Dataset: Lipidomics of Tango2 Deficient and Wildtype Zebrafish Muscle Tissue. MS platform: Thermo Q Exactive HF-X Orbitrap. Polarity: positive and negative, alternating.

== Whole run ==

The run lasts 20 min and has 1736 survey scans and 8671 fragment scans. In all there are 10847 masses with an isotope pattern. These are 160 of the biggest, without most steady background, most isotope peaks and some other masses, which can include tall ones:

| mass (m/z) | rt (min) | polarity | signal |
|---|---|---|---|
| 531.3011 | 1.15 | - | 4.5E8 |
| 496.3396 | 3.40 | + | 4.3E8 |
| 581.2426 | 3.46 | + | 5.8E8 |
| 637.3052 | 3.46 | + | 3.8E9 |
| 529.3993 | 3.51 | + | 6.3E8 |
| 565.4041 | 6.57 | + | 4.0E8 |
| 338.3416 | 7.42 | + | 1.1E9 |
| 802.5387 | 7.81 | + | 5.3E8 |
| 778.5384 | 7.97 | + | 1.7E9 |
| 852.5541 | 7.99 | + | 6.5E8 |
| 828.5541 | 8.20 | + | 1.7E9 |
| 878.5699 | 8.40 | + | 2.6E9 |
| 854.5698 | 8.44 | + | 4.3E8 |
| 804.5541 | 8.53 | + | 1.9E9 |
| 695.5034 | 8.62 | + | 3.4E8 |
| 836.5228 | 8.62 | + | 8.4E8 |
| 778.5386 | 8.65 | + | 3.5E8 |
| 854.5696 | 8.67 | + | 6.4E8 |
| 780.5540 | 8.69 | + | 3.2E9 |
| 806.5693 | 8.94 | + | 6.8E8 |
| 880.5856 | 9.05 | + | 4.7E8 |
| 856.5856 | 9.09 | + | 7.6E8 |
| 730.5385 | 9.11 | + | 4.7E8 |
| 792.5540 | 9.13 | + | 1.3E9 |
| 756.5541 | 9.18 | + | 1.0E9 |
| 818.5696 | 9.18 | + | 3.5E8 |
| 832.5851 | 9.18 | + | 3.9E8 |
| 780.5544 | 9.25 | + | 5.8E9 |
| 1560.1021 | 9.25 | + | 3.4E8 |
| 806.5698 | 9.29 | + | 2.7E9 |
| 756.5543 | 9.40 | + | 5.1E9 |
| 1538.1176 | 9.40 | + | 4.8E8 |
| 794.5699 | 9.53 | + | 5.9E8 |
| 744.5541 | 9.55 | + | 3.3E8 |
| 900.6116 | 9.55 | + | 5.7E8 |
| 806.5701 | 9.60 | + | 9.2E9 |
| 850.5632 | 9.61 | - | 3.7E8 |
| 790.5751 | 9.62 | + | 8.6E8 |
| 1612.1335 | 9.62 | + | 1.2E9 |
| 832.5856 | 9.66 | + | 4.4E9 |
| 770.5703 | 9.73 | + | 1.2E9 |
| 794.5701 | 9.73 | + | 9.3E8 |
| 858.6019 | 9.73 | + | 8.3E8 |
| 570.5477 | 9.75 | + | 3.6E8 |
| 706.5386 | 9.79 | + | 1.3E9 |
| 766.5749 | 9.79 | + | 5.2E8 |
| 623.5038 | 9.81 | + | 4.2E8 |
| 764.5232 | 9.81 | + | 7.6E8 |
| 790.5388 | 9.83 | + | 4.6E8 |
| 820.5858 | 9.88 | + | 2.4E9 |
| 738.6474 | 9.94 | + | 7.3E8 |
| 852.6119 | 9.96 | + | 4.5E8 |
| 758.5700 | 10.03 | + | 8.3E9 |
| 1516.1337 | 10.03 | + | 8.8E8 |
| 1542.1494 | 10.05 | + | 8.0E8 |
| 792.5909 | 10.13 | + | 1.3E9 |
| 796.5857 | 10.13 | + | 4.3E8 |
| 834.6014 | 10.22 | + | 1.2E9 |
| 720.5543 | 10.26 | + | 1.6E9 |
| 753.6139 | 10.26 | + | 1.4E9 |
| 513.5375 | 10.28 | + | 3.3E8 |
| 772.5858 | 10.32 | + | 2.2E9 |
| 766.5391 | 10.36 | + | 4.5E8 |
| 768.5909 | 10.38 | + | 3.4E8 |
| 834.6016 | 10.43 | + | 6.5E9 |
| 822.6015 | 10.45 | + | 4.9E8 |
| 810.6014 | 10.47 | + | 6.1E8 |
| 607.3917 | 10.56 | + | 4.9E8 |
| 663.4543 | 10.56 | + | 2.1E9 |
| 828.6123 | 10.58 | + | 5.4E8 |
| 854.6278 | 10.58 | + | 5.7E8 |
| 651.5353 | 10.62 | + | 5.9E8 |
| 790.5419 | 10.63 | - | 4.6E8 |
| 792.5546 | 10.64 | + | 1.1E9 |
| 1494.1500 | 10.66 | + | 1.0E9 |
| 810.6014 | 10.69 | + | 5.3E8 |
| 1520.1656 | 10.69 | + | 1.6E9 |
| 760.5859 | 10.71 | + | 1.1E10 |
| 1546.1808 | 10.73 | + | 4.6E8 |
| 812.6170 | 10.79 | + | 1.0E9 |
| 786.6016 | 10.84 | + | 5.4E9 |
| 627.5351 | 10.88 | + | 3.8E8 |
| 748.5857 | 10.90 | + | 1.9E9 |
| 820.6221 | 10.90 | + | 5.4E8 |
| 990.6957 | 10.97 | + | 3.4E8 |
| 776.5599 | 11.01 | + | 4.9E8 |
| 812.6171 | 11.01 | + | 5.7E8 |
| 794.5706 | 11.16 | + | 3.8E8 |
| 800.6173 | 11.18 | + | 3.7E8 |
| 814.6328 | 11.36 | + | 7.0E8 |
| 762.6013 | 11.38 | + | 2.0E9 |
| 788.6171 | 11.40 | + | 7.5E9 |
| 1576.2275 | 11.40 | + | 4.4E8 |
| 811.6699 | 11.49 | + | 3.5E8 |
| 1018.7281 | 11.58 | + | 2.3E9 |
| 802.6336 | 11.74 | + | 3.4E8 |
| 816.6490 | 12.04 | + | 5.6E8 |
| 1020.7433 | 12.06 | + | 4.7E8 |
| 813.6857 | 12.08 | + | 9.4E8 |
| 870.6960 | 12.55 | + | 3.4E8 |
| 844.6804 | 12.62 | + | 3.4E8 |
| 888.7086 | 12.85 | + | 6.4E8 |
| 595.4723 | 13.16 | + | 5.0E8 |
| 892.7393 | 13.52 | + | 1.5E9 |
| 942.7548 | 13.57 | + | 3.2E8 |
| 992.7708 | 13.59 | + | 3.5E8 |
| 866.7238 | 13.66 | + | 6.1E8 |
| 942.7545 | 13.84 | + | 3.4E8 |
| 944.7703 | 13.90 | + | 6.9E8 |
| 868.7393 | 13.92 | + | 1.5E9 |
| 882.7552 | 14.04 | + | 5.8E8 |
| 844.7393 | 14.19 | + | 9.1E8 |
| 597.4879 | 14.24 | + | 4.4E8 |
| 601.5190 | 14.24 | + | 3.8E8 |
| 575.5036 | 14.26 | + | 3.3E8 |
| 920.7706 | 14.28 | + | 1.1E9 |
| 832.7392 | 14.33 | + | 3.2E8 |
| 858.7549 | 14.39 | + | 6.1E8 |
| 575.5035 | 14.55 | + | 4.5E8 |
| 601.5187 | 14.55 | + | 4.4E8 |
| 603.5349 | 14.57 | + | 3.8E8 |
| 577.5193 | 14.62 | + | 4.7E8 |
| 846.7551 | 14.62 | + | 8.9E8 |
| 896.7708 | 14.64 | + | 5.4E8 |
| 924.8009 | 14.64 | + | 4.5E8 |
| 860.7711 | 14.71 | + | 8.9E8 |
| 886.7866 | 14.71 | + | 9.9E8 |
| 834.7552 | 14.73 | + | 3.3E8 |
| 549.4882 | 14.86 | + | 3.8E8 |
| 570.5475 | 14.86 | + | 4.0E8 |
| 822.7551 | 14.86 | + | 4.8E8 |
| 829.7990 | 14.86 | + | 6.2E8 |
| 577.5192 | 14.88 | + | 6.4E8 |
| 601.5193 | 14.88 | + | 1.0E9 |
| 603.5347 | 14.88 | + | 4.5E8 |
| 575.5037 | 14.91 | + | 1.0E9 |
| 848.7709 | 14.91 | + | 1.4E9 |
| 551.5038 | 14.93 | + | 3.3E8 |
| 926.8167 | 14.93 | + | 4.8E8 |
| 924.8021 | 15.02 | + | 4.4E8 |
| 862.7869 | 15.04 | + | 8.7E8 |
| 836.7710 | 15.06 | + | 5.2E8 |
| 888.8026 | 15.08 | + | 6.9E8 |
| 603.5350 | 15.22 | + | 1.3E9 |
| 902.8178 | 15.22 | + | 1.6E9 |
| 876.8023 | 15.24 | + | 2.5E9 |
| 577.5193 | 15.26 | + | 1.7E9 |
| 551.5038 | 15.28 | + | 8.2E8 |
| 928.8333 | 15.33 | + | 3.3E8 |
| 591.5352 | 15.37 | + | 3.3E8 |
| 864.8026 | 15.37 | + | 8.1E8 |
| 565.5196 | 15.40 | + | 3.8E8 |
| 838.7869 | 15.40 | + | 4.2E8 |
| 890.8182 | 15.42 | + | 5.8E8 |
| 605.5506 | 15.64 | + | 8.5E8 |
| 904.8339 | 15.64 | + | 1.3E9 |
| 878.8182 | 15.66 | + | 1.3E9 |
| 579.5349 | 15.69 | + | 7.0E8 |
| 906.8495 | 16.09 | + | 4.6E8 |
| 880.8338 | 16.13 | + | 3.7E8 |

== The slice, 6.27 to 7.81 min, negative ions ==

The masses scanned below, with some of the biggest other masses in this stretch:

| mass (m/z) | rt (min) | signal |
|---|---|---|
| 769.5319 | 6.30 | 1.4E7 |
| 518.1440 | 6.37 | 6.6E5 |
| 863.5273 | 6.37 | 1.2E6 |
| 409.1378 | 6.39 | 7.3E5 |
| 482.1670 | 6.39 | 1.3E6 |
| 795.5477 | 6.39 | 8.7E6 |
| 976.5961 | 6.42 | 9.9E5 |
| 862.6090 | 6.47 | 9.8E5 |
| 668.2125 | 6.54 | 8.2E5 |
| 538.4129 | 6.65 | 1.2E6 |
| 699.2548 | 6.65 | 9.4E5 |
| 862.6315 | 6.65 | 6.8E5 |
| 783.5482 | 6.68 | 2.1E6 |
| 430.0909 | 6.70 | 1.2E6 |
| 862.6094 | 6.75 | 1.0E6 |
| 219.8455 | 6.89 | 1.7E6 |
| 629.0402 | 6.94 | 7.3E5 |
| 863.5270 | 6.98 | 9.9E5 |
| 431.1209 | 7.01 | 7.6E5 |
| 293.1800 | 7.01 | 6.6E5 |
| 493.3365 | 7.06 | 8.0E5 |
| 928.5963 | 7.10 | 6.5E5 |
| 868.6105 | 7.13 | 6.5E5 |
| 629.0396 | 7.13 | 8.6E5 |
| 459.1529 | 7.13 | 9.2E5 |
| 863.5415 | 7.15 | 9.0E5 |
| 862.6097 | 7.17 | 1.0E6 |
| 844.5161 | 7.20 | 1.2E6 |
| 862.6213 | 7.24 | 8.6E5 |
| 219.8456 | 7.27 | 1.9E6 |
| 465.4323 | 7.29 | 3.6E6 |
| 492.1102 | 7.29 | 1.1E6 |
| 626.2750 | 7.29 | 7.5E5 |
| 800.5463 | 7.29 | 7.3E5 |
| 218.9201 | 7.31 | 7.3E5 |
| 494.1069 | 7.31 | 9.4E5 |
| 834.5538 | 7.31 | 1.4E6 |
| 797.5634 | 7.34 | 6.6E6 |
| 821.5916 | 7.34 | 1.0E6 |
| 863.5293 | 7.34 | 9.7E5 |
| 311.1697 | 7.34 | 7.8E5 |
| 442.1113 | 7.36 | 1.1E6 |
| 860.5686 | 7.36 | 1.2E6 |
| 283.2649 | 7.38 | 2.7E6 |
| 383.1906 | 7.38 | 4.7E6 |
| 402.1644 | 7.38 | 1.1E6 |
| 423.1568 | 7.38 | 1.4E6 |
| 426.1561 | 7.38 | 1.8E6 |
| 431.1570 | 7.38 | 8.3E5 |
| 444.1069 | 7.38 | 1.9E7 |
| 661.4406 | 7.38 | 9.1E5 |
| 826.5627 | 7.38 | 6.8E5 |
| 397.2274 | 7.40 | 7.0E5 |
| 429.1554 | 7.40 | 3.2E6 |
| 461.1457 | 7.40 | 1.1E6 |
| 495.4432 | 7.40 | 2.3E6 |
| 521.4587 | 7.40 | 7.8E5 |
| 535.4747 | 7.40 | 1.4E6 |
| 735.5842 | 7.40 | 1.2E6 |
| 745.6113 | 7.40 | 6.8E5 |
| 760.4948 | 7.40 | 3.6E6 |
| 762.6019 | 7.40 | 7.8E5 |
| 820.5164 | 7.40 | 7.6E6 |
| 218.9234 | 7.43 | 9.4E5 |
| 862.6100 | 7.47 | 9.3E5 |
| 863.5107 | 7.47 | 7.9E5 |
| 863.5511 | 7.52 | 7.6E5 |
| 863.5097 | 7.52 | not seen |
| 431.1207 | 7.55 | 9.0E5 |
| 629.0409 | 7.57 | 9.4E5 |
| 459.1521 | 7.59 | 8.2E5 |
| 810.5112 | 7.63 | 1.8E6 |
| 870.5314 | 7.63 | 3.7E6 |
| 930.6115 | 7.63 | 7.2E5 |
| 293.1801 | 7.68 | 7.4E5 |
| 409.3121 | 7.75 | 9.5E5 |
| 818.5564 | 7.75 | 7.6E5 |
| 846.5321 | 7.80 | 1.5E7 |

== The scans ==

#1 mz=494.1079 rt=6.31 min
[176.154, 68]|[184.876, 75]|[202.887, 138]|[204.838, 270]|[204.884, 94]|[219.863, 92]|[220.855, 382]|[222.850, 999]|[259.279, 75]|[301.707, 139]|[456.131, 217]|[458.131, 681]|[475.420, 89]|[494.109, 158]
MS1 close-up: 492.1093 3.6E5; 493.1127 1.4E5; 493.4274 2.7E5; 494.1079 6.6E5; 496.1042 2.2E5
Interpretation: Likely inorganic or metal-containing ion. Estimated probability 0.80.

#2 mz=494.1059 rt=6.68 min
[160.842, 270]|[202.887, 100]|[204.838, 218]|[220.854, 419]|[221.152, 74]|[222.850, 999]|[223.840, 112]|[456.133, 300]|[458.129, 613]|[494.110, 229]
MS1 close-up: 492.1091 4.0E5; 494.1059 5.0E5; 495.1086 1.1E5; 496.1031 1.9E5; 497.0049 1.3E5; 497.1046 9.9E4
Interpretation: Likely inorganic or metal-containing ion. Estimated probability 0.80.

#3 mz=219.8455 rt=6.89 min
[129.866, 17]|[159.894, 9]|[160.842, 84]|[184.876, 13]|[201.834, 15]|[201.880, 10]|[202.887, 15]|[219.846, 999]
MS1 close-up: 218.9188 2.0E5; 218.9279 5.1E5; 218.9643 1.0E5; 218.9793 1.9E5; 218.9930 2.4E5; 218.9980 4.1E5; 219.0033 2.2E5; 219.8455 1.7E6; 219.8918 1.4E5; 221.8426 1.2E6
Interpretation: Likely inorganic or metal-containing ion. Estimated probability 0.80.

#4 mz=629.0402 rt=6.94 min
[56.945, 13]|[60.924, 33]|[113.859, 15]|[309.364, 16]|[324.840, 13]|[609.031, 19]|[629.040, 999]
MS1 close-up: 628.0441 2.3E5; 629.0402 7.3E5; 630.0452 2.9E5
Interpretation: Likely inorganic or metal-containing ion. Estimated probability 0.65.

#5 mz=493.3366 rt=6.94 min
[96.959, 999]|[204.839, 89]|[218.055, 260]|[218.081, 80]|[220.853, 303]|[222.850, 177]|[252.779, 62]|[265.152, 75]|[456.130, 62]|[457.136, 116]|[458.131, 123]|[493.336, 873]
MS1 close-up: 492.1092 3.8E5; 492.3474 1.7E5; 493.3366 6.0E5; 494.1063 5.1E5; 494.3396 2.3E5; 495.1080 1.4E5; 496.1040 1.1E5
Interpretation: Tentative composition C29H49O4S-.

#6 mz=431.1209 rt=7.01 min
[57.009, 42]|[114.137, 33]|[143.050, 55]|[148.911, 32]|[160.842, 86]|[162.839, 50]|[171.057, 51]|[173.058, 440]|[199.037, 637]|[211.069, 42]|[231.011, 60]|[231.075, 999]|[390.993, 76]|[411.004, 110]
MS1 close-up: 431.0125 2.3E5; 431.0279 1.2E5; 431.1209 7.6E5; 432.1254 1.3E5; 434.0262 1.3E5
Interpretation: Tentative formulas, best first: C19H19N4O8-, score 0.32.

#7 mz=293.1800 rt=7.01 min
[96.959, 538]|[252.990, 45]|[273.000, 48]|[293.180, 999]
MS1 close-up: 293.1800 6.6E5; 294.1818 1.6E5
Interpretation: Ion C14H29O4S-, likely [M-H]- of C14H30O4S; structure open.

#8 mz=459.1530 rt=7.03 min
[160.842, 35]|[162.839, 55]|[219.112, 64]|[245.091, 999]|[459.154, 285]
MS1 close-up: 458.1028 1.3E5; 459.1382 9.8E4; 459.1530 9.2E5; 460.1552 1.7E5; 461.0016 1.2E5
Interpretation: Tentative formulas, best first: C21H23N4O8-, score 0.22.

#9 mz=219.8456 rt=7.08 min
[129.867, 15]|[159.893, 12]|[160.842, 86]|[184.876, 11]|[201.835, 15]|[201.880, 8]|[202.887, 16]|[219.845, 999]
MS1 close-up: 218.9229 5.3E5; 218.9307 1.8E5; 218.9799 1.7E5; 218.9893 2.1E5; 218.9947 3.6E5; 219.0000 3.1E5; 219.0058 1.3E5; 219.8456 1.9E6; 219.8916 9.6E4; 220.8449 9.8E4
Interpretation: Likely inorganic or metal-containing ion. Estimated probability 0.80.

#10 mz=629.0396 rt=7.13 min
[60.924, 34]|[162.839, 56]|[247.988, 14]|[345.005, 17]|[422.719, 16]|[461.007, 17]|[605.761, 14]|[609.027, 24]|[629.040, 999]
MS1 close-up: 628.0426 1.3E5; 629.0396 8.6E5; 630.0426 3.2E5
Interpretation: Likely inorganic or metal-containing ion. Estimated probability 0.65.

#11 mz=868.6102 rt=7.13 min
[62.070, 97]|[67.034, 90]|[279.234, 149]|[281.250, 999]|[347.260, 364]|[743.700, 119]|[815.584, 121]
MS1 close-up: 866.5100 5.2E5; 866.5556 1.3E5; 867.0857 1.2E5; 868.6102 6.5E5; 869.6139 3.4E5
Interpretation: Tentative composition C48H87NO10P-. Estimated probability 0.65.
Peak formulas, by exact mass:
279.234 C18H31O2-
281.250 C18H33O2-
347.260 C22H35O3-
815.584 C45H84O10P- (C3H3N lost)

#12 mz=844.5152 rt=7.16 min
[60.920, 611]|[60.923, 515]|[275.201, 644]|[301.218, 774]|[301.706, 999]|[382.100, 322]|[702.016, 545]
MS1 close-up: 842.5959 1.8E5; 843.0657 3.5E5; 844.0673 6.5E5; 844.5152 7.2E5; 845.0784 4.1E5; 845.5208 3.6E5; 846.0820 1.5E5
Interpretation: Tentative composition C47H75NO10P-. Some main peaks are unassigned, so the spectrum may be mixed. The spectrum may be mixed.

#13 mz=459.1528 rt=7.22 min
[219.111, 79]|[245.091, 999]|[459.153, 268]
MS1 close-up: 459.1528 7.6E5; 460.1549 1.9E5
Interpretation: Tentative formulas, best first: C21H23N4O8-, score 0.39.

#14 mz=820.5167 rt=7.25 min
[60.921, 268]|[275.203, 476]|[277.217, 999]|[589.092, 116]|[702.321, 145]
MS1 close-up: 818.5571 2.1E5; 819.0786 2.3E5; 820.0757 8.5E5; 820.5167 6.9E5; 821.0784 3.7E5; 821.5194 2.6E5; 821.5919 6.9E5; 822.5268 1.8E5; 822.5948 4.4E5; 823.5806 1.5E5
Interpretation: Tentatively the lipid PE 38:7 (C43H72NO8P, [M+CH3COO]-). This ion alone may not settle the call. Estimated probability 0.59. The spectrum may be mixed.
Peak formulas, by exact mass:
275.203 C18H27O2-
277.217 C18H29O2-

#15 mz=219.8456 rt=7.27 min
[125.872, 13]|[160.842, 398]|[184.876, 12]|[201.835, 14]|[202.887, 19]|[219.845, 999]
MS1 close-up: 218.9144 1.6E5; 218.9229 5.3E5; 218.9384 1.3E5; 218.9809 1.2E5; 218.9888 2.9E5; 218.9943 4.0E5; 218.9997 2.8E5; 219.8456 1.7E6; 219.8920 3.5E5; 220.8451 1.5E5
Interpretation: Likely inorganic or metal-containing ion. Estimated probability 0.80.

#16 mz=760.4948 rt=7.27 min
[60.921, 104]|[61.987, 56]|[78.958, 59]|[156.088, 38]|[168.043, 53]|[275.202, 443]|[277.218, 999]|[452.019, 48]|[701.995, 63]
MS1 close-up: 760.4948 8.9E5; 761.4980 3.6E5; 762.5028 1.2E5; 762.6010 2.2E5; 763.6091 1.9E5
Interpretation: Appears at about the same time as scan 14, and the two masses fit one molecule, C43H72NO8P, as [M+CH3COO]- there and [M-H]- here. So this ion is probably C43H71NO8P-.
Peak formulas, by exact mass:
275.202 C18H27O2-
277.218 C18H29O2-

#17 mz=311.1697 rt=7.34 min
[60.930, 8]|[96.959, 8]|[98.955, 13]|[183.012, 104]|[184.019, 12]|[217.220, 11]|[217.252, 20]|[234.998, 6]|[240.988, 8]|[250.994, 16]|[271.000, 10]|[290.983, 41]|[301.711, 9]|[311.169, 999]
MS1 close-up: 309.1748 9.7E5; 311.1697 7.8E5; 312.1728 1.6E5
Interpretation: Ion C17H27O3S-, likely [M-H]- of C17H28O3S; structure open.

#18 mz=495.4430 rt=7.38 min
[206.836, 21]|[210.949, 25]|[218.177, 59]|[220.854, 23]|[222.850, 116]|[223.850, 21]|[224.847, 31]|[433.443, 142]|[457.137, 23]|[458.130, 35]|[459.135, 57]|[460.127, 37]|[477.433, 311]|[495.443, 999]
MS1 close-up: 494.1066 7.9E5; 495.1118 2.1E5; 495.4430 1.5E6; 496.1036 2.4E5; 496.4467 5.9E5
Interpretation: Ion C31H59O4-, likely [M-H]- of C31H60O4; structure open. Estimated probability 0.90. Class: Fatty Acyls.
Possible structures for C31H60O4 [M-H]- (probability):
hentriacontanedioic acid, O=C(O)CCCCCCCCCCCCCCCCCCCCCCCCCCCCCC(=O)O: 0.09
4-(5,9-diethyl-7-methyltridecan-7-yl)tridecanedioic acid, CCCCC(CC)CC(C)(CC(CC)CCCC)C(CCCCCCCCC(=O)O)CCC(=O)O: 0.04
4-(5,9-diethyltridecan-7-yl)tetradecanedioic acid, CCCCC(CC)CC(CC(CC)CCCC)C(CCCCCCCCCC(=O)O)CCC(=O)O: 0.04
something else: 0.83
Peak formulas, by exact mass:
433.443 C30H57O- (CH2O3 lost)
477.433 C31H57O3- (H2O lost)
495.443 C31H59O4- precursor

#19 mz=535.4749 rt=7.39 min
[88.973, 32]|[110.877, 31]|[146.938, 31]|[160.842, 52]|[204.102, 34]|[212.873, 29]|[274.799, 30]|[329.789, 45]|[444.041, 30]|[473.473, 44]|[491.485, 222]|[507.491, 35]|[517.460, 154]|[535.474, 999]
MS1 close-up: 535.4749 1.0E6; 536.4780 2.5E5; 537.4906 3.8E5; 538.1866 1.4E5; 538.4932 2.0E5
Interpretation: Tentative composition C34H63O4-. A better scan would help confirm this.

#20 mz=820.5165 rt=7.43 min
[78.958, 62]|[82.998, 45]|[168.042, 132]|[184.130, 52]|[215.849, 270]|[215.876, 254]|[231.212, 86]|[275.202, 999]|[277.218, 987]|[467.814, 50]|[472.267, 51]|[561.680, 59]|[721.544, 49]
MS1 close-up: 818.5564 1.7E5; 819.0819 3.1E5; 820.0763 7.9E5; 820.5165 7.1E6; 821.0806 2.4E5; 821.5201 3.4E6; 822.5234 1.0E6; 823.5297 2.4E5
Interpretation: Ion C45H75NO10P-, likely [M+HCOO]- of C44H74NO8P; structure open. Estimated probability 0.80.
Peak formulas, by exact mass:
231.212 C17H27-
275.202 C18H27O2-
277.218 C18H29O2-

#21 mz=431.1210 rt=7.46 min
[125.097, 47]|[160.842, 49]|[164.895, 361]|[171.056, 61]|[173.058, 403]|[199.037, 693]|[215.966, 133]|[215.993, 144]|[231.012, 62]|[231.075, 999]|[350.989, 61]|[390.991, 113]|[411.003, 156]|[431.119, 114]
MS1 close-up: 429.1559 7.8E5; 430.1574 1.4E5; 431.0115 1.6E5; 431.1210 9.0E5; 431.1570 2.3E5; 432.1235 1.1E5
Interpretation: No confident match or formula.

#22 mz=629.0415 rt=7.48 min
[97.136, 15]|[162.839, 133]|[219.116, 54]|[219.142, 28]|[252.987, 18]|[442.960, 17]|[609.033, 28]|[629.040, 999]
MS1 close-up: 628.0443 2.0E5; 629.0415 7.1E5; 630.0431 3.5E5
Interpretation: Likely inorganic or metal-containing ion. A better scan would help confirm this. Estimated probability 0.78.

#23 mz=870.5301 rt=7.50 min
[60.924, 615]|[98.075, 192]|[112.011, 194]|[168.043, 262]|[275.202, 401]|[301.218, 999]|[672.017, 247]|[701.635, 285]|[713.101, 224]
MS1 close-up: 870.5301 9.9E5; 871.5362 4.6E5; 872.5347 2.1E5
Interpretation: Tentatively the lipid PC 40:10 (C48H76NO8P, [M+HCOO]-).

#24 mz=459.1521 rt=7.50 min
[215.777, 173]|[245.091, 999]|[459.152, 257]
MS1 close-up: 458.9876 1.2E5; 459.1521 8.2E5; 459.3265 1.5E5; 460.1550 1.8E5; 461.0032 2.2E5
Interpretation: Tentative formulas, best first: C21H23N4O8-, score 0.15.

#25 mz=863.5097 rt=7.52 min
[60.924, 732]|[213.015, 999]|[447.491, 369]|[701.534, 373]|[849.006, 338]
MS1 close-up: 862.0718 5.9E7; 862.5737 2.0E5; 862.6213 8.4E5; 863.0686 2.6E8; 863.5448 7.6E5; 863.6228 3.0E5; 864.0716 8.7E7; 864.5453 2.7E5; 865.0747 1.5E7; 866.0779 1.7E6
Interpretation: Tentative composition C47H76O12P-. This ion alone may not settle the call.

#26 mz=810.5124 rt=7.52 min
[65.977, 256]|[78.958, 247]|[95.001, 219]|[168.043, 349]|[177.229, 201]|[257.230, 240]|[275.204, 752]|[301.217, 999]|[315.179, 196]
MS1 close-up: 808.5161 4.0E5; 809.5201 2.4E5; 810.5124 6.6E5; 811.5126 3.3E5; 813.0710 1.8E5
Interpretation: Tentative composition C47H73NO8P-. This ion alone may not settle the call. Estimated probability 0.65.
Peak formulas, by exact mass:
95.001 C4HNO2-•
168.043 C4H11NO4P-
275.204 C18H27O2-
301.217 C20H29O2-

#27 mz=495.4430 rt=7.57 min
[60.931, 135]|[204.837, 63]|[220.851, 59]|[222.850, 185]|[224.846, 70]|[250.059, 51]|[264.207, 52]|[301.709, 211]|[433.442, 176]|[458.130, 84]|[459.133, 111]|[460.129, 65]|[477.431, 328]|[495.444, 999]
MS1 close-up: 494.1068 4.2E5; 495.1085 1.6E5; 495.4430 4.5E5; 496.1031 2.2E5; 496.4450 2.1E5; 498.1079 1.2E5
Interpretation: Tentative composition C31H59O4-. A better scan would help confirm this.

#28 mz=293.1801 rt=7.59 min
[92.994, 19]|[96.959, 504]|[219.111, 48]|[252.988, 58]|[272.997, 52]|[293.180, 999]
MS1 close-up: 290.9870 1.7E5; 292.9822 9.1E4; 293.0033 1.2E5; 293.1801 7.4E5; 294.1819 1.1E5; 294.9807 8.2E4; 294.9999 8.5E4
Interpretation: Ion C14H29O4S-, likely [M-H]- of C14H30O4S; structure open.

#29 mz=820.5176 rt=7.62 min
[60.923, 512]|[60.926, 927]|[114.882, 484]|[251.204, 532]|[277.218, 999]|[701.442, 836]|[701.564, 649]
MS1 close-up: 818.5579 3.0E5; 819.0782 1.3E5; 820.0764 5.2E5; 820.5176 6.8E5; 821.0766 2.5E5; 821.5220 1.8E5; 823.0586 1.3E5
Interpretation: Ion C45H75NO10P-, likely [M+HCOO]- of C44H74NO8P; structure open. A better scan would help confirm this. Estimated probability 0.77. The spectrum may be mixed.
Peak formulas, by exact mass:
251.204 C16H27O2-
277.218 C18H29O2-
701.564 C43H75NO6-•

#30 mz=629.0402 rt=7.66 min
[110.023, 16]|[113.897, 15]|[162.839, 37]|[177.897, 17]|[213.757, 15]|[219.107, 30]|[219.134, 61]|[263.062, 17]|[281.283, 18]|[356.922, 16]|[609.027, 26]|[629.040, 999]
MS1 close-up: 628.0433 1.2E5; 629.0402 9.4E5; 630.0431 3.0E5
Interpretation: Likely inorganic or metal-containing ion. A better scan would help confirm this. Estimated probability 0.78.

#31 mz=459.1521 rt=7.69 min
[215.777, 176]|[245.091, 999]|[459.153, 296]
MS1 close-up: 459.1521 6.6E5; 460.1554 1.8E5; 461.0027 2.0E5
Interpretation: Tentative formulas, best first: C21H23N4O8-, score 0.21.

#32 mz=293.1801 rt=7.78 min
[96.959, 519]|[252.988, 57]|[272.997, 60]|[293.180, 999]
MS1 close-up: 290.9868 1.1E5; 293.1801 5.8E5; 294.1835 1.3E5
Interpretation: Ion C14H29O4S-, likely [M-H]- of C14H30O4S; structure open.

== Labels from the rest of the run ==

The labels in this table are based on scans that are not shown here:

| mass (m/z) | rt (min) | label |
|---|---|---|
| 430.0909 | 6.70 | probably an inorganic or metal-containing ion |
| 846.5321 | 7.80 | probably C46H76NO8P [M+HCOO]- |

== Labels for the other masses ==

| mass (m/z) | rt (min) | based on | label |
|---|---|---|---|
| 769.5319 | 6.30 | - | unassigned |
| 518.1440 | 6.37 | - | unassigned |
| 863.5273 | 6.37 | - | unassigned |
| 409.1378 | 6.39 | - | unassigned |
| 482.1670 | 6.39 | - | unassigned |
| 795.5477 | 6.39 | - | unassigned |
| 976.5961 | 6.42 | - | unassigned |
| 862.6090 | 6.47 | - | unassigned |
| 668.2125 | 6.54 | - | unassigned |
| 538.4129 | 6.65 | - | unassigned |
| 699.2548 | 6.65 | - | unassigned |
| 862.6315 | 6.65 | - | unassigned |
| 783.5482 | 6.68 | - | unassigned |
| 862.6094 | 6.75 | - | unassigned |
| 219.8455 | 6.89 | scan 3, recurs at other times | probably an inorganic or metal-containing ion (perhaps background, or a peak's tail) |
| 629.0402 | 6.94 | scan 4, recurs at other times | probably an inorganic or metal-containing ion (perhaps background, or a peak's tail) |
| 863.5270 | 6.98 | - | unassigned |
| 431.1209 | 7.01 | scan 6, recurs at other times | unassigned (perhaps background, or a peak's tail) |
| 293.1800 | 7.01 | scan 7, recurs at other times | probably C14H30O4S [M-H]- (perhaps background, or a peak's tail) |
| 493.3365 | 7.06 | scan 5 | tentatively C29H49O4S- |
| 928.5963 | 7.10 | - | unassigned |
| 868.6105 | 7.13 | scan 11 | tentatively C48H87NO10P- |
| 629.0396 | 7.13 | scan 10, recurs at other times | probably an inorganic or metal-containing ion (perhaps background, or a peak's tail) |
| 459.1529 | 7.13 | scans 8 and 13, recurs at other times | unassigned (perhaps background, or a peak's tail) |
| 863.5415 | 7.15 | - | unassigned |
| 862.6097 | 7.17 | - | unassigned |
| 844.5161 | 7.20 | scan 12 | tentatively C47H75NO10P- (the spectrum may be mixed) |
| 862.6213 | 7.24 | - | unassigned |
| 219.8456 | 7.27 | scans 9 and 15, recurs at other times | probably an inorganic or metal-containing ion (perhaps background, or a peak's tail) |
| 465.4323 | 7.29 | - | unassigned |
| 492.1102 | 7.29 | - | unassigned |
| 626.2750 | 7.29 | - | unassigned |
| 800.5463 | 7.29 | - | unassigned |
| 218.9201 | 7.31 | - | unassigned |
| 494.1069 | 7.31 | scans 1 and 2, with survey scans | probably an isotope peak of 492.1102 |
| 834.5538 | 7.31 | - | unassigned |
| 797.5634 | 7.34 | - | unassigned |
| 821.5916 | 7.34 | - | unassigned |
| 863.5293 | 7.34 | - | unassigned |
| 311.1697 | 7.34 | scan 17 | probably C17H28O3S [M-H]- |
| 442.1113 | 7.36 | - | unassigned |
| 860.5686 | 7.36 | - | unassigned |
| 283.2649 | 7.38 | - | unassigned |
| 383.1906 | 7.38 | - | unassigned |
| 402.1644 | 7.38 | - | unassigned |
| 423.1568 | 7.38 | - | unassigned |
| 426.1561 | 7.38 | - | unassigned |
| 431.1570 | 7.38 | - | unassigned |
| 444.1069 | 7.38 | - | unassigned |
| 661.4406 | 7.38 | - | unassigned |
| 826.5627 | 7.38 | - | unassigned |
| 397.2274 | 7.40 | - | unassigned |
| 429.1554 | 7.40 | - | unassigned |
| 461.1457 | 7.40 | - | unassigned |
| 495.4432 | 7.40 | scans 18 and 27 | probably C31H60O4 [M-H]- |
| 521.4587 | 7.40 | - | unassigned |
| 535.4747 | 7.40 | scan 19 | tentatively C34H63O4- |
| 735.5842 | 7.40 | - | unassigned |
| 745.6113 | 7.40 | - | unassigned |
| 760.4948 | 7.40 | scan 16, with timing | probably [M-H]- of the molecule that gives 820.5164 (tentatively PE 38:7) |
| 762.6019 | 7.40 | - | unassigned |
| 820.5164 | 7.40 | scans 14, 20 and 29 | tentatively PE 38:7, C43H72NO8P [M+CH3COO]- (the spectrum may be mixed) |
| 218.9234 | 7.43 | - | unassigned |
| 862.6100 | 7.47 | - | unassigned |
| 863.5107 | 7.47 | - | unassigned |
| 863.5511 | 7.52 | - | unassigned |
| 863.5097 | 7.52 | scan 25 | tentatively C47H76O12P- (not in the survey scan, so doubtful) |
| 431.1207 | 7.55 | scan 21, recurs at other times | unassigned (perhaps background, or a peak's tail) |
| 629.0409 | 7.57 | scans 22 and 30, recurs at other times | probably an inorganic or metal-containing ion (perhaps background, or a peak's tail) |
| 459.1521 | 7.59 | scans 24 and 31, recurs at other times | unassigned (perhaps background, or a peak's tail) |
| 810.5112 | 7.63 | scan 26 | tentatively C47H73NO8P- |
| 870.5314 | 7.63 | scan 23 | tentatively PC 40:10, C48H76NO8P [M+HCOO]- |
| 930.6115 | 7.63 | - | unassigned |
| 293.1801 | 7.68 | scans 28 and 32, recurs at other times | probably C14H30O4S [M-H]- (perhaps background, or a peak's tail) |
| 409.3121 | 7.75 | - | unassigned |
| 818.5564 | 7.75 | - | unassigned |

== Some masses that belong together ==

- At 7.40 min, 2 masses probably come from one molecule, tentatively PE 38:7 (C43H72NO8P): 820.5164 [M+CH3COO]- and 760.4948 [M-H]-.